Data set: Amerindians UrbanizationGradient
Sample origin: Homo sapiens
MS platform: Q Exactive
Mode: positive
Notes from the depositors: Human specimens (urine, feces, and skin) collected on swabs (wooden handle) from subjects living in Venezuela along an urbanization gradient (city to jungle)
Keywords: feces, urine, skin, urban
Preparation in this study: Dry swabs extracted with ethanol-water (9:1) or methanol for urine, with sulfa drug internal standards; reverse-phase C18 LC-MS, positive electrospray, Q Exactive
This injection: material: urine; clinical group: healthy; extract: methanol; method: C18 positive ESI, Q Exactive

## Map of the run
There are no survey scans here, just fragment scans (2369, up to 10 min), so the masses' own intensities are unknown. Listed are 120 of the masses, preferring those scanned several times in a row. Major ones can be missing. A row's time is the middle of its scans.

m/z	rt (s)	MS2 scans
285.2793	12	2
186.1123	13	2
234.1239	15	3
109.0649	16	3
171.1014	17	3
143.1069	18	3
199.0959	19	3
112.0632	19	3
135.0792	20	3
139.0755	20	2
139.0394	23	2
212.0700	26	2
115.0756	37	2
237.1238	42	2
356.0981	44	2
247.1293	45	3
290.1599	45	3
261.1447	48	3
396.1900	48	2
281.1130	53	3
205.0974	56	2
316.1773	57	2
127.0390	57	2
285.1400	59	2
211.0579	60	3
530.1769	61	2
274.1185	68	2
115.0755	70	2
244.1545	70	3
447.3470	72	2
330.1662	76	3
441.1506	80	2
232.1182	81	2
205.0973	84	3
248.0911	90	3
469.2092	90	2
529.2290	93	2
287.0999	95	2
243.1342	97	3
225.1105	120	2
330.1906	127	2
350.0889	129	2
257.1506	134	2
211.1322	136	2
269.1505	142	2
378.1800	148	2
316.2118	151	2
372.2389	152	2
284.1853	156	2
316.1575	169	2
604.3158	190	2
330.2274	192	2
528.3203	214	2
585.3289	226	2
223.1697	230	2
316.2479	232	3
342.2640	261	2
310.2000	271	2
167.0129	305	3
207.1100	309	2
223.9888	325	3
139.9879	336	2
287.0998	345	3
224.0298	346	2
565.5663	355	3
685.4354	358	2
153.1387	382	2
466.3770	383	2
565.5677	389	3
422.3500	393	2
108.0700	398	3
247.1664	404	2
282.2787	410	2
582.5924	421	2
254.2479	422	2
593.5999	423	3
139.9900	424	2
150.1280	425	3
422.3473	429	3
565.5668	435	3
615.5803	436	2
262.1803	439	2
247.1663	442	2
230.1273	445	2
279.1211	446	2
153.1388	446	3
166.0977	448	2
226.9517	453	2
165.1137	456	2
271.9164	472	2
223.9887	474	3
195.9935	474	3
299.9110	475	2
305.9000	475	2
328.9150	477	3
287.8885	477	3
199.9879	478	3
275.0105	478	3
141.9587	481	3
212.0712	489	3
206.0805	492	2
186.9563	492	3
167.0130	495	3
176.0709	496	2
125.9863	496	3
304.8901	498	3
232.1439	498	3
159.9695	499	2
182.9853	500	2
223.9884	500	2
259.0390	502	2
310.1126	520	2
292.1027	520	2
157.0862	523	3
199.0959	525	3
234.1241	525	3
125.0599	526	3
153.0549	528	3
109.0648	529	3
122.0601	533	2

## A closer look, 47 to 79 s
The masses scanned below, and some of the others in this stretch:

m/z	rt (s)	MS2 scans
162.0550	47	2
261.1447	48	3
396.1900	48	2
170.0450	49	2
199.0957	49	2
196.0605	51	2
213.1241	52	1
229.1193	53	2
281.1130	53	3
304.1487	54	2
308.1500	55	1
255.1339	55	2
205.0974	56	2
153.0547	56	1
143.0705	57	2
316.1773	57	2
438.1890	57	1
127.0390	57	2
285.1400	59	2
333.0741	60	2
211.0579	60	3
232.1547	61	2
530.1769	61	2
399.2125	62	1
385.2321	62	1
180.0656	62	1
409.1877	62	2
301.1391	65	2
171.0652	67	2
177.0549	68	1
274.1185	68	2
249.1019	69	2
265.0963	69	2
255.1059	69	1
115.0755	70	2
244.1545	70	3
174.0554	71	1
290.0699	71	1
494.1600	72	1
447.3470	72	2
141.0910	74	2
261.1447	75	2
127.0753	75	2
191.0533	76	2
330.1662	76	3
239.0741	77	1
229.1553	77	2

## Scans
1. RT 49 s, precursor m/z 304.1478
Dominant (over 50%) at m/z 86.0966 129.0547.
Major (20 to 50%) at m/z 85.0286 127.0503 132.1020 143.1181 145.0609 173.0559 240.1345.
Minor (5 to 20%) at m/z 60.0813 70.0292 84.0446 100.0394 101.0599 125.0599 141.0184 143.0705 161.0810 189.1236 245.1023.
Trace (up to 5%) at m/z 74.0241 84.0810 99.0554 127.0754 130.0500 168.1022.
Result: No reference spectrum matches. No formula scored well. Fragments with one fitting formula: 143.1181 C7H15N2O+, 132.1020 C6H14NO2+, 101.0599 C5H9O2+, 100.0394 C4H6NO2+, 86.0966 C5H12N+, 85.0286 C4H5O2+, 84.0446 C4H6NO+, 70.0292 C3H4NO+, 60.0813 C3H10N+.

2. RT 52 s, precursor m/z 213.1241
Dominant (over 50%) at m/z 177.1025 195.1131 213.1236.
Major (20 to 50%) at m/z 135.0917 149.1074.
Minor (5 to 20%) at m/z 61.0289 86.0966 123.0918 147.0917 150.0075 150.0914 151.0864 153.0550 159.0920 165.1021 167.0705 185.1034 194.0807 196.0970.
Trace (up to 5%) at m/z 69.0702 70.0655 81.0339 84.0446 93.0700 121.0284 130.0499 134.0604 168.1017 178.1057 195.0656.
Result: Ion C10H17N2O3+, likely [M+H]+ of C10H16N2O3; structure open. This scan alone may not settle the call. (p = 0.76).
Fragment ions:
213.1236 precursor
196.0970 C10H14NO3+ (loss of NH3)
195.1131 C10H15N2O2+ (loss of H2O)
177.1025 C10H13N2O+ (loss of 2 H2O)
168.1017 C9H14NO2+ (loss of CH3NO)
167.0705 C9H11O3+ (loss of CH6N2)
165.1021 C9H13N2O+ (loss of CH4O2)
159.0920 C10H11N2+ (loss of 3 H2O)
153.0550 C8H9O3+ (loss of C2H8N2)
151.0864 C8H11N2O+ (loss of C2H6O2)
150.0914 C9H12NO+ (loss of CH5NO2)
149.1074 C9H13N2+ (loss of CH2O2 + H2O)
147.0917 C9H11N2+
135.0917 C8H11N2+ (loss of C2H6O3)
134.0604 C8H8NO+
130.0499 C5H8NO3+ (loss of C5H9N)
123.0918 C7H11N2+ (loss of C3H6O3)
121.0284 C7H5O2+
93.0700 C7H9+ (loss of C3H8N2O3)
86.0966 C5H12N+ (loss of C5H5NO3)
84.0446 C4H6NO+ (loss of C6H11NO2)
81.0339 C5H5O+ (loss of C5H12N2O2)
70.0655 C4H8N+ (loss of C6H9NO3)
69.0702 C5H9+ (loss of C5H8N2O3)
61.0289 C2H5O2+ (loss of C8H12N2O)

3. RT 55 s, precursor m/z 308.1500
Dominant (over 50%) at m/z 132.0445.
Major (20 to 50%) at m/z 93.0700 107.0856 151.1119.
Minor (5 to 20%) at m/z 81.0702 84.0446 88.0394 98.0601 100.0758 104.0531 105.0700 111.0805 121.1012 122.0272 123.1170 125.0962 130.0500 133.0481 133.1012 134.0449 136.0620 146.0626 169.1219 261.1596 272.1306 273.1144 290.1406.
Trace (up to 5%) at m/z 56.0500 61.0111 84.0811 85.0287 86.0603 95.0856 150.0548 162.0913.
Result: Tentative composition C16H22NO5+. This scan alone may not settle the call. (p = 0.78).
Fragment ions:
290.1406 C16H20NO4+ (loss of H2O)
169.1219 C10H17O2+ (loss of C6H5NO3)
162.0913 C10H12NO+ (loss of C6H10O4)
151.1119 C10H15O+ (loss of C6H7NO4)
150.0548 C8H8NO2+ (loss of C8H14O3)
134.0449 C4H8NO4+ (loss of C12H14O)
133.1012 C10H13+ (loss of C6H9NO5)
132.0445 C8H6NO+ (loss of C8H16O4)
130.0500 C5H8NO3+ (loss of C11H14O2)
125.0962 C8H13O+ (loss of C8H9NO4)
123.1170 C9H15+ (loss of C7H7NO5)
121.1012 C9H13+ (loss of C7H9NO5)
111.0805 C7H11O+ (loss of C9H11NO4)
107.0856 C8H11+
105.0700 C8H9+
100.0758 C5H10NO+
98.0601 C5H8NO+
95.0856 C7H11+
93.0700 C7H9+
88.0394 C3H6NO2+
86.0603 C4H8NO+
85.0287 C4H5O2+
84.0811 C5H10N+
84.0446 C4H6NO+
81.0702 C6H9+
56.0500 C3H6N+

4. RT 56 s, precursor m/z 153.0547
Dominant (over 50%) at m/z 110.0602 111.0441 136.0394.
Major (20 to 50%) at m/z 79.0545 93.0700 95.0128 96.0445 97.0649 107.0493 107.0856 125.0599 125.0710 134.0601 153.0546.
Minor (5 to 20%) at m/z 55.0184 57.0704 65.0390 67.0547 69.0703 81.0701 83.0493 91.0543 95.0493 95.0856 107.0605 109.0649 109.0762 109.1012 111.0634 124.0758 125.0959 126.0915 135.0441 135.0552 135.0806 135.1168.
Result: The ion is C8H9O3+.

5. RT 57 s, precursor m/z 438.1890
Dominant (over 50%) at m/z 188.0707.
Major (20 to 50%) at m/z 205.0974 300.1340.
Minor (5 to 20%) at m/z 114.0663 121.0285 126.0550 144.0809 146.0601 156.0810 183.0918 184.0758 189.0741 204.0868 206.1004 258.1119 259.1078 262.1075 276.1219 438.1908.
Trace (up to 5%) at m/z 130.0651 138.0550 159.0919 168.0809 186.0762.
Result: Tentative composition C20H28N3O8+. This scan alone may not settle the call. (p = 0.59).
Fragment ions:
438.1908 precursor
300.1340 C16H18N3O3+ (loss of C4H10O5)
262.1075 C14H16NO4+ (loss of C6H12N2O4)
259.1078 C14H15N2O3+ (loss of C6H13NO5)
258.1119 C15H16NO3+ (loss of C5H12N2O5)
205.0974 C11H13N2O2+
204.0868 C8H14NO5+
188.0707 C11H10NO2+
186.0762 C8H12NO4+
184.0758 C12H10NO+
183.0918 C12H11N2+
168.0809 C12H10N+
159.0919 C10H11N2+
156.0810 C11H10N+
146.0601 C9H8NO+
144.0809 C10H10N+
138.0550 C7H8NO2+
130.0651 C9H8N+
126.0550 C6H8NO2+
121.0285 C7H5O2+
114.0663 C4H8N3O+

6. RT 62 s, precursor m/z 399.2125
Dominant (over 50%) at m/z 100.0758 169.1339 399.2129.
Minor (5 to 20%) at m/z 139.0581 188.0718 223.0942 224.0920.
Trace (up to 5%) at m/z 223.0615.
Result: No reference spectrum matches. No formula scored well. Fragments with one fitting formula: 169.1339 C9H17N2O+, 100.0758 C5H10NO+.

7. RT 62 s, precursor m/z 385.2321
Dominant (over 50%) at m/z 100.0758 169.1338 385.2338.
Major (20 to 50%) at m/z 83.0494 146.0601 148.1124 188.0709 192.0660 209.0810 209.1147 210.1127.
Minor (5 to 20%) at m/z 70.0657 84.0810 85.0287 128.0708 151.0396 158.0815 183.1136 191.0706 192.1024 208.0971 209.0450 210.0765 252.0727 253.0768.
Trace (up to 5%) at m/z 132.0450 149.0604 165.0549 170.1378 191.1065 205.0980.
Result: Tentative composition C19H33N2O6+. (p = 0.66).
Fragment ions:
385.2338 precursor
210.1127 C11H16NO3+ (loss of C8H17NO3)
210.0765 C10H12NO4+ (loss of C9H21NO2)
209.0810 C11H13O4+ (loss of C8H20N2O2)
209.0450 C10H9O5+
208.0971 C11H14NO3+ (loss of C8H19NO3)
205.0980 C11H13N2O2+
192.1024 C11H14NO2+ (loss of C8H19NO4)
192.0660 C10H10NO3+
191.1065 C12H15O2+ (loss of C7H18N2O4)
191.0706 C11H11O3+
188.0709 C11H10NO2+
183.1136 C9H15N2O2+
169.1338 C9H17N2O+
165.0549 C9H9O3+
158.0815 C7H12NO3+
151.0396 C8H7O3+
149.0604 C9H9O2+
148.1124 C10H14N+
146.0601 C9H8NO+
132.0450 C8H6NO+
128.0708 C6H10NO2+
100.0758 C5H10NO+
85.0287 C4H5O2+
84.0810 C5H10N+
83.0494 C5H7O+
70.0657 C4H8N+

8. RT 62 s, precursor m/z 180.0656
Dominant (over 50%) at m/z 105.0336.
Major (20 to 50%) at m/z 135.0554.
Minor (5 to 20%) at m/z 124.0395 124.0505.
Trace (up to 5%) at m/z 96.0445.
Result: [M+H]+ of C9H9NO3, probably Hippuric acid, O=C(O)CNC(=O)c1ccccc1. (p = 0.90). Likely class: Benzene and substituted derivatives.
Fragment ions:
124.0395 C6H6NO2+ (loss of C3H4O)
105.0336 C7H5O+ benzoyl
96.0445 C5H6NO+ (loss of C4H4O2)
Structure candidates for C9H9NO3 [M+H]+, most likely first:
Hippuric acid, O=C(O)CNC(=O)c1ccccc1 (0.90)
other (0.10)

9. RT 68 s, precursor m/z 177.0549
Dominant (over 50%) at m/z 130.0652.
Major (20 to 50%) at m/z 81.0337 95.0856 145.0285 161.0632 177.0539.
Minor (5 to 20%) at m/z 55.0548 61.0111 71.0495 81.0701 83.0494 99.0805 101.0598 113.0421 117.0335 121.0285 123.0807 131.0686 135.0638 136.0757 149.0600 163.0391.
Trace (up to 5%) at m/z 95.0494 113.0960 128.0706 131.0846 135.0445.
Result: Tentative composition C10H9O3+. Some main peaks are unassigned, so the spectrum may be mixed.

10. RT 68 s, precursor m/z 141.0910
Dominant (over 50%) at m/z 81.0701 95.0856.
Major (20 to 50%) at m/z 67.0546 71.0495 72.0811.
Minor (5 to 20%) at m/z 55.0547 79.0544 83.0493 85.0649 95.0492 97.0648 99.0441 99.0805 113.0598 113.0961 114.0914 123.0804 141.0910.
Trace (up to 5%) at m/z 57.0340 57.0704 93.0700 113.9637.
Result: The ion is C8H13O2+. (p = 1.00).
Fragment ions:
141.0910 precursor
123.0804 C8H11O+ (loss of H2O)
113.0961 C7H13O+ (loss of CO)
113.0598 C6H9O2+ (loss of C2H4)
99.0805 C6H11O+ (loss of C2H2O)
99.0441 C5H7O2+ (loss of C3H6)
97.0648 C6H9O+ (loss of C2H4O)
95.0856 C7H11+ (loss of CH2O2)
95.0492 C6H7O+ (loss of C2H6O)
93.0700 C7H9+ (loss of CH4O2)
85.0649 C5H9O+ (loss of C3H4O)
83.0493 C5H7O+ (loss of C3H6O)
81.0701 C6H9+ (loss of C2H4O2)
79.0544 C6H7+ (loss of C2H6O2)
71.0495 C4H7O+ (loss of C4H6O)
67.0546 C5H7+ (loss of C3H6O2)
57.0704 C4H9+ (loss of C4H4O2)
57.0340 C3H5O+ (loss of C5H8O)
55.0547 C4H7+ (loss of C4H6O2)

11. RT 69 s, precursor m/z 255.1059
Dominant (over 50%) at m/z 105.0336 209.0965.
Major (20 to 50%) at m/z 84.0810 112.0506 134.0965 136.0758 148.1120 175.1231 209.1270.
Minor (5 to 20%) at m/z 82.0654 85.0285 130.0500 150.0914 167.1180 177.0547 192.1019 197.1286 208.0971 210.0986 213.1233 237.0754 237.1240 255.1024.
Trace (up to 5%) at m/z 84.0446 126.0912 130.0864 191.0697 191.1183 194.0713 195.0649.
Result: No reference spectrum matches. No formula scored well. Fragments with one fitting formula: 130.0500 C5H8NO3+, 112.0506 C4H6N3O+, 85.0285 C4H5O2+.

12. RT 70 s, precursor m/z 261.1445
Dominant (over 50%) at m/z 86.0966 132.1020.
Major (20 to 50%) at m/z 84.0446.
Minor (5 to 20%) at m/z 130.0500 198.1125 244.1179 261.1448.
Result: gamma-Glutamylleucine, C11H20N2O5, [M+H]+, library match (level 2). SMILES C(=O)(O)C(N)CCC(O)=NC(CC(C)C)C(=O)O Regioisomers cannot be ruled out by MS2. Class: Carboxylic acids and derivatives.
Fragment ions:
261.1448 precursor
244.1179 C11H18NO5+ (loss of NH3)
198.1125 C10H16NO3+ (loss of CH5NO2)
132.1020 C6H14NO2+ (loss of C5H7NO3)
130.0500 C5H8NO3+ (loss of C6H13NO2)
86.0966 C5H12N+ (loss of C6H9NO5)
84.0446 C4H6NO+ (loss of C7H15NO4)

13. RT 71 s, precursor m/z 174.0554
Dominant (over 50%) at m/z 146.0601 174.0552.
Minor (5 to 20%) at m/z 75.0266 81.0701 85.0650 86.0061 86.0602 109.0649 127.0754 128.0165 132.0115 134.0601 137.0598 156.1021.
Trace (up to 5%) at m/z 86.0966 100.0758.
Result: Ion C10H8NO2+, likely [M+H]+ of C10H7NO2; structure open. (p = 0.87).
Fragment ions:
174.0552 precursor
146.0601 C9H8NO+ (loss of CO)

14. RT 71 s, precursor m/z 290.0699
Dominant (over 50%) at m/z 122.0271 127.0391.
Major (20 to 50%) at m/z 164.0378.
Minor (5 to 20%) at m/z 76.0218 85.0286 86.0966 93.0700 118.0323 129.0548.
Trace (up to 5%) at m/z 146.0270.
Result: Ion C11H16NO6S+, likely [M+H]+ of C11H15NO6S; structure open. (p = 0.86).
Fragment ions:
164.0378 C5H10NO3S+ (loss of C6H6O3)
146.0270 C5H8NO2S+ (loss of C6H8O4)
129.0548 C6H9O3+ (loss of C5H7NO3S)
127.0391 C6H7O3+ (loss of C5H9NO3S)
122.0271 C3H8NO2S+ (loss of C8H8O4)
118.0323 C4H8NOS+ (loss of C7H8O5)
93.0700 C7H9+ (loss of C4H7NO6S)
86.0966 C5H12N+
85.0286 C4H5O2+
76.0218 C2H6NS+

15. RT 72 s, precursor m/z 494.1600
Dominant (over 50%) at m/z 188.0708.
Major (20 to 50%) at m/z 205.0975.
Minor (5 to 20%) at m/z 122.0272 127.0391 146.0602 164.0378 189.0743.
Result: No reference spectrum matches. Candidate ion formulas, none certain: C22H28N3O8S+, score 0.19. Fragments with one fitting formula: 127.0391 C6H7O3+.

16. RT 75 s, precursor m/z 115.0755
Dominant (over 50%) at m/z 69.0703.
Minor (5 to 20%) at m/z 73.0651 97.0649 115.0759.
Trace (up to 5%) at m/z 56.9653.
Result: The ion is C6H11O2+. (p = 1.00). Likely class: Lactones.
Fragment ions:
115.0759 precursor
97.0649 C6H9O+ (loss of H2O)
73.0651 C4H9O+ (loss of C2H2O)
69.0703 C5H9+ (loss of CH2O2)

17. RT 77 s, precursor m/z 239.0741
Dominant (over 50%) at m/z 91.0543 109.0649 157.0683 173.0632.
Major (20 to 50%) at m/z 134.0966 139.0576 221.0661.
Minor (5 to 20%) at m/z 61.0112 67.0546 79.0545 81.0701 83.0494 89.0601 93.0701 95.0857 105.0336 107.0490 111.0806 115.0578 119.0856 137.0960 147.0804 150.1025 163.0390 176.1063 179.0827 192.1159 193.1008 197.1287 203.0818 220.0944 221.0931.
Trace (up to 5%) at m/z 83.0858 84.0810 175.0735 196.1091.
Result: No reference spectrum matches. Candidate ion formulas, none certain: C12H15O3S+, score 0.86. Under C12H15O3S+: assigned ions: 173.0632 C8H13O2S+, 163.0390 C9H7O3+, 157.0683 C8H13OS+, 147.0804 C10H11O+, 139.0576 C8H11S+, 137.0960 C9H13O+, 119.0856 C9H11+, 115.0578 C6H11S+, 111.0806 C7H11O+, 109.0649 C7H9O+, 107.0490 C7H7O+, 105.0336 C7H5O+, 95.0857 C7H11+, 93.0701 C7H9+, 91.0543 C7H7+, 83.0858 C6H11+, 83.0494 C5H7O+, 81.0701 C6H9+, 79.0545 C6H7+, 67.0546 C5H7+, 61.0112 C2H5S+.

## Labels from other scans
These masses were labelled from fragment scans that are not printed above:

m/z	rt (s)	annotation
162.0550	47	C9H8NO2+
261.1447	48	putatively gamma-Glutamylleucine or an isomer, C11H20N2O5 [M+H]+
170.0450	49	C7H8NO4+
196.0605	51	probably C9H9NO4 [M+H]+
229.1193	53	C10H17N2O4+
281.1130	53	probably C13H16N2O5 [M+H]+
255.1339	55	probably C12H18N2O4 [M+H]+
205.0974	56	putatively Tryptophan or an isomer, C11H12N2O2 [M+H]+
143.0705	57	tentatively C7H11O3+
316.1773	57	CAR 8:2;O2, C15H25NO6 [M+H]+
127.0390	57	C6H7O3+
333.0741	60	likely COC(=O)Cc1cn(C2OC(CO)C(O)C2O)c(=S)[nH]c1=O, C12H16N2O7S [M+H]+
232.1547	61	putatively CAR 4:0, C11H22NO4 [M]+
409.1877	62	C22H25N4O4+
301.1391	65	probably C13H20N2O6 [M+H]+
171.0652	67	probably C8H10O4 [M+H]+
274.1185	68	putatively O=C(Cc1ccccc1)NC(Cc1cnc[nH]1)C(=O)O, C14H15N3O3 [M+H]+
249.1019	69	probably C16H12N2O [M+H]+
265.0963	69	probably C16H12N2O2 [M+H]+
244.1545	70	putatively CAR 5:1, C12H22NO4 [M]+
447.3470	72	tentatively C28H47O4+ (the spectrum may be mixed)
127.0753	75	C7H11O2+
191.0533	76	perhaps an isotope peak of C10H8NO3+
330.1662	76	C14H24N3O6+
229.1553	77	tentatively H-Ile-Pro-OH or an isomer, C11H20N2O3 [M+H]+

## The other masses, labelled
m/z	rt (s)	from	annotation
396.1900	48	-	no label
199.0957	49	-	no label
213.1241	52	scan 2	probably C10H16N2O3 [M+H]+
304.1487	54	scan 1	no label
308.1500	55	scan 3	tentatively C16H22NO5+
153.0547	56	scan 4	probably C8H9O3+
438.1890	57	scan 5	tentatively C20H28N3O8+
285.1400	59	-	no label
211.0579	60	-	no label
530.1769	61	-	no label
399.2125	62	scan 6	no label
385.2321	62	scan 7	tentatively C19H33N2O6+
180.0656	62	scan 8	likely Hippuric acid, C9H9NO3 [M+H]+
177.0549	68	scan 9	tentatively C10H9O3+ (the spectrum may be mixed)
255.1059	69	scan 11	no label
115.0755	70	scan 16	C6H11O2+
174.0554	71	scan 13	probably C10H7NO2 [M+H]+
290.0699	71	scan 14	probably C11H15NO6S [M+H]+
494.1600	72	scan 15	no label
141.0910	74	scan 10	C8H13O2+
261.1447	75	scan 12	putatively gamma-Glutamylleucine or an isomer, C11H20N2O5 [M+H]+
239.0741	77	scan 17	no label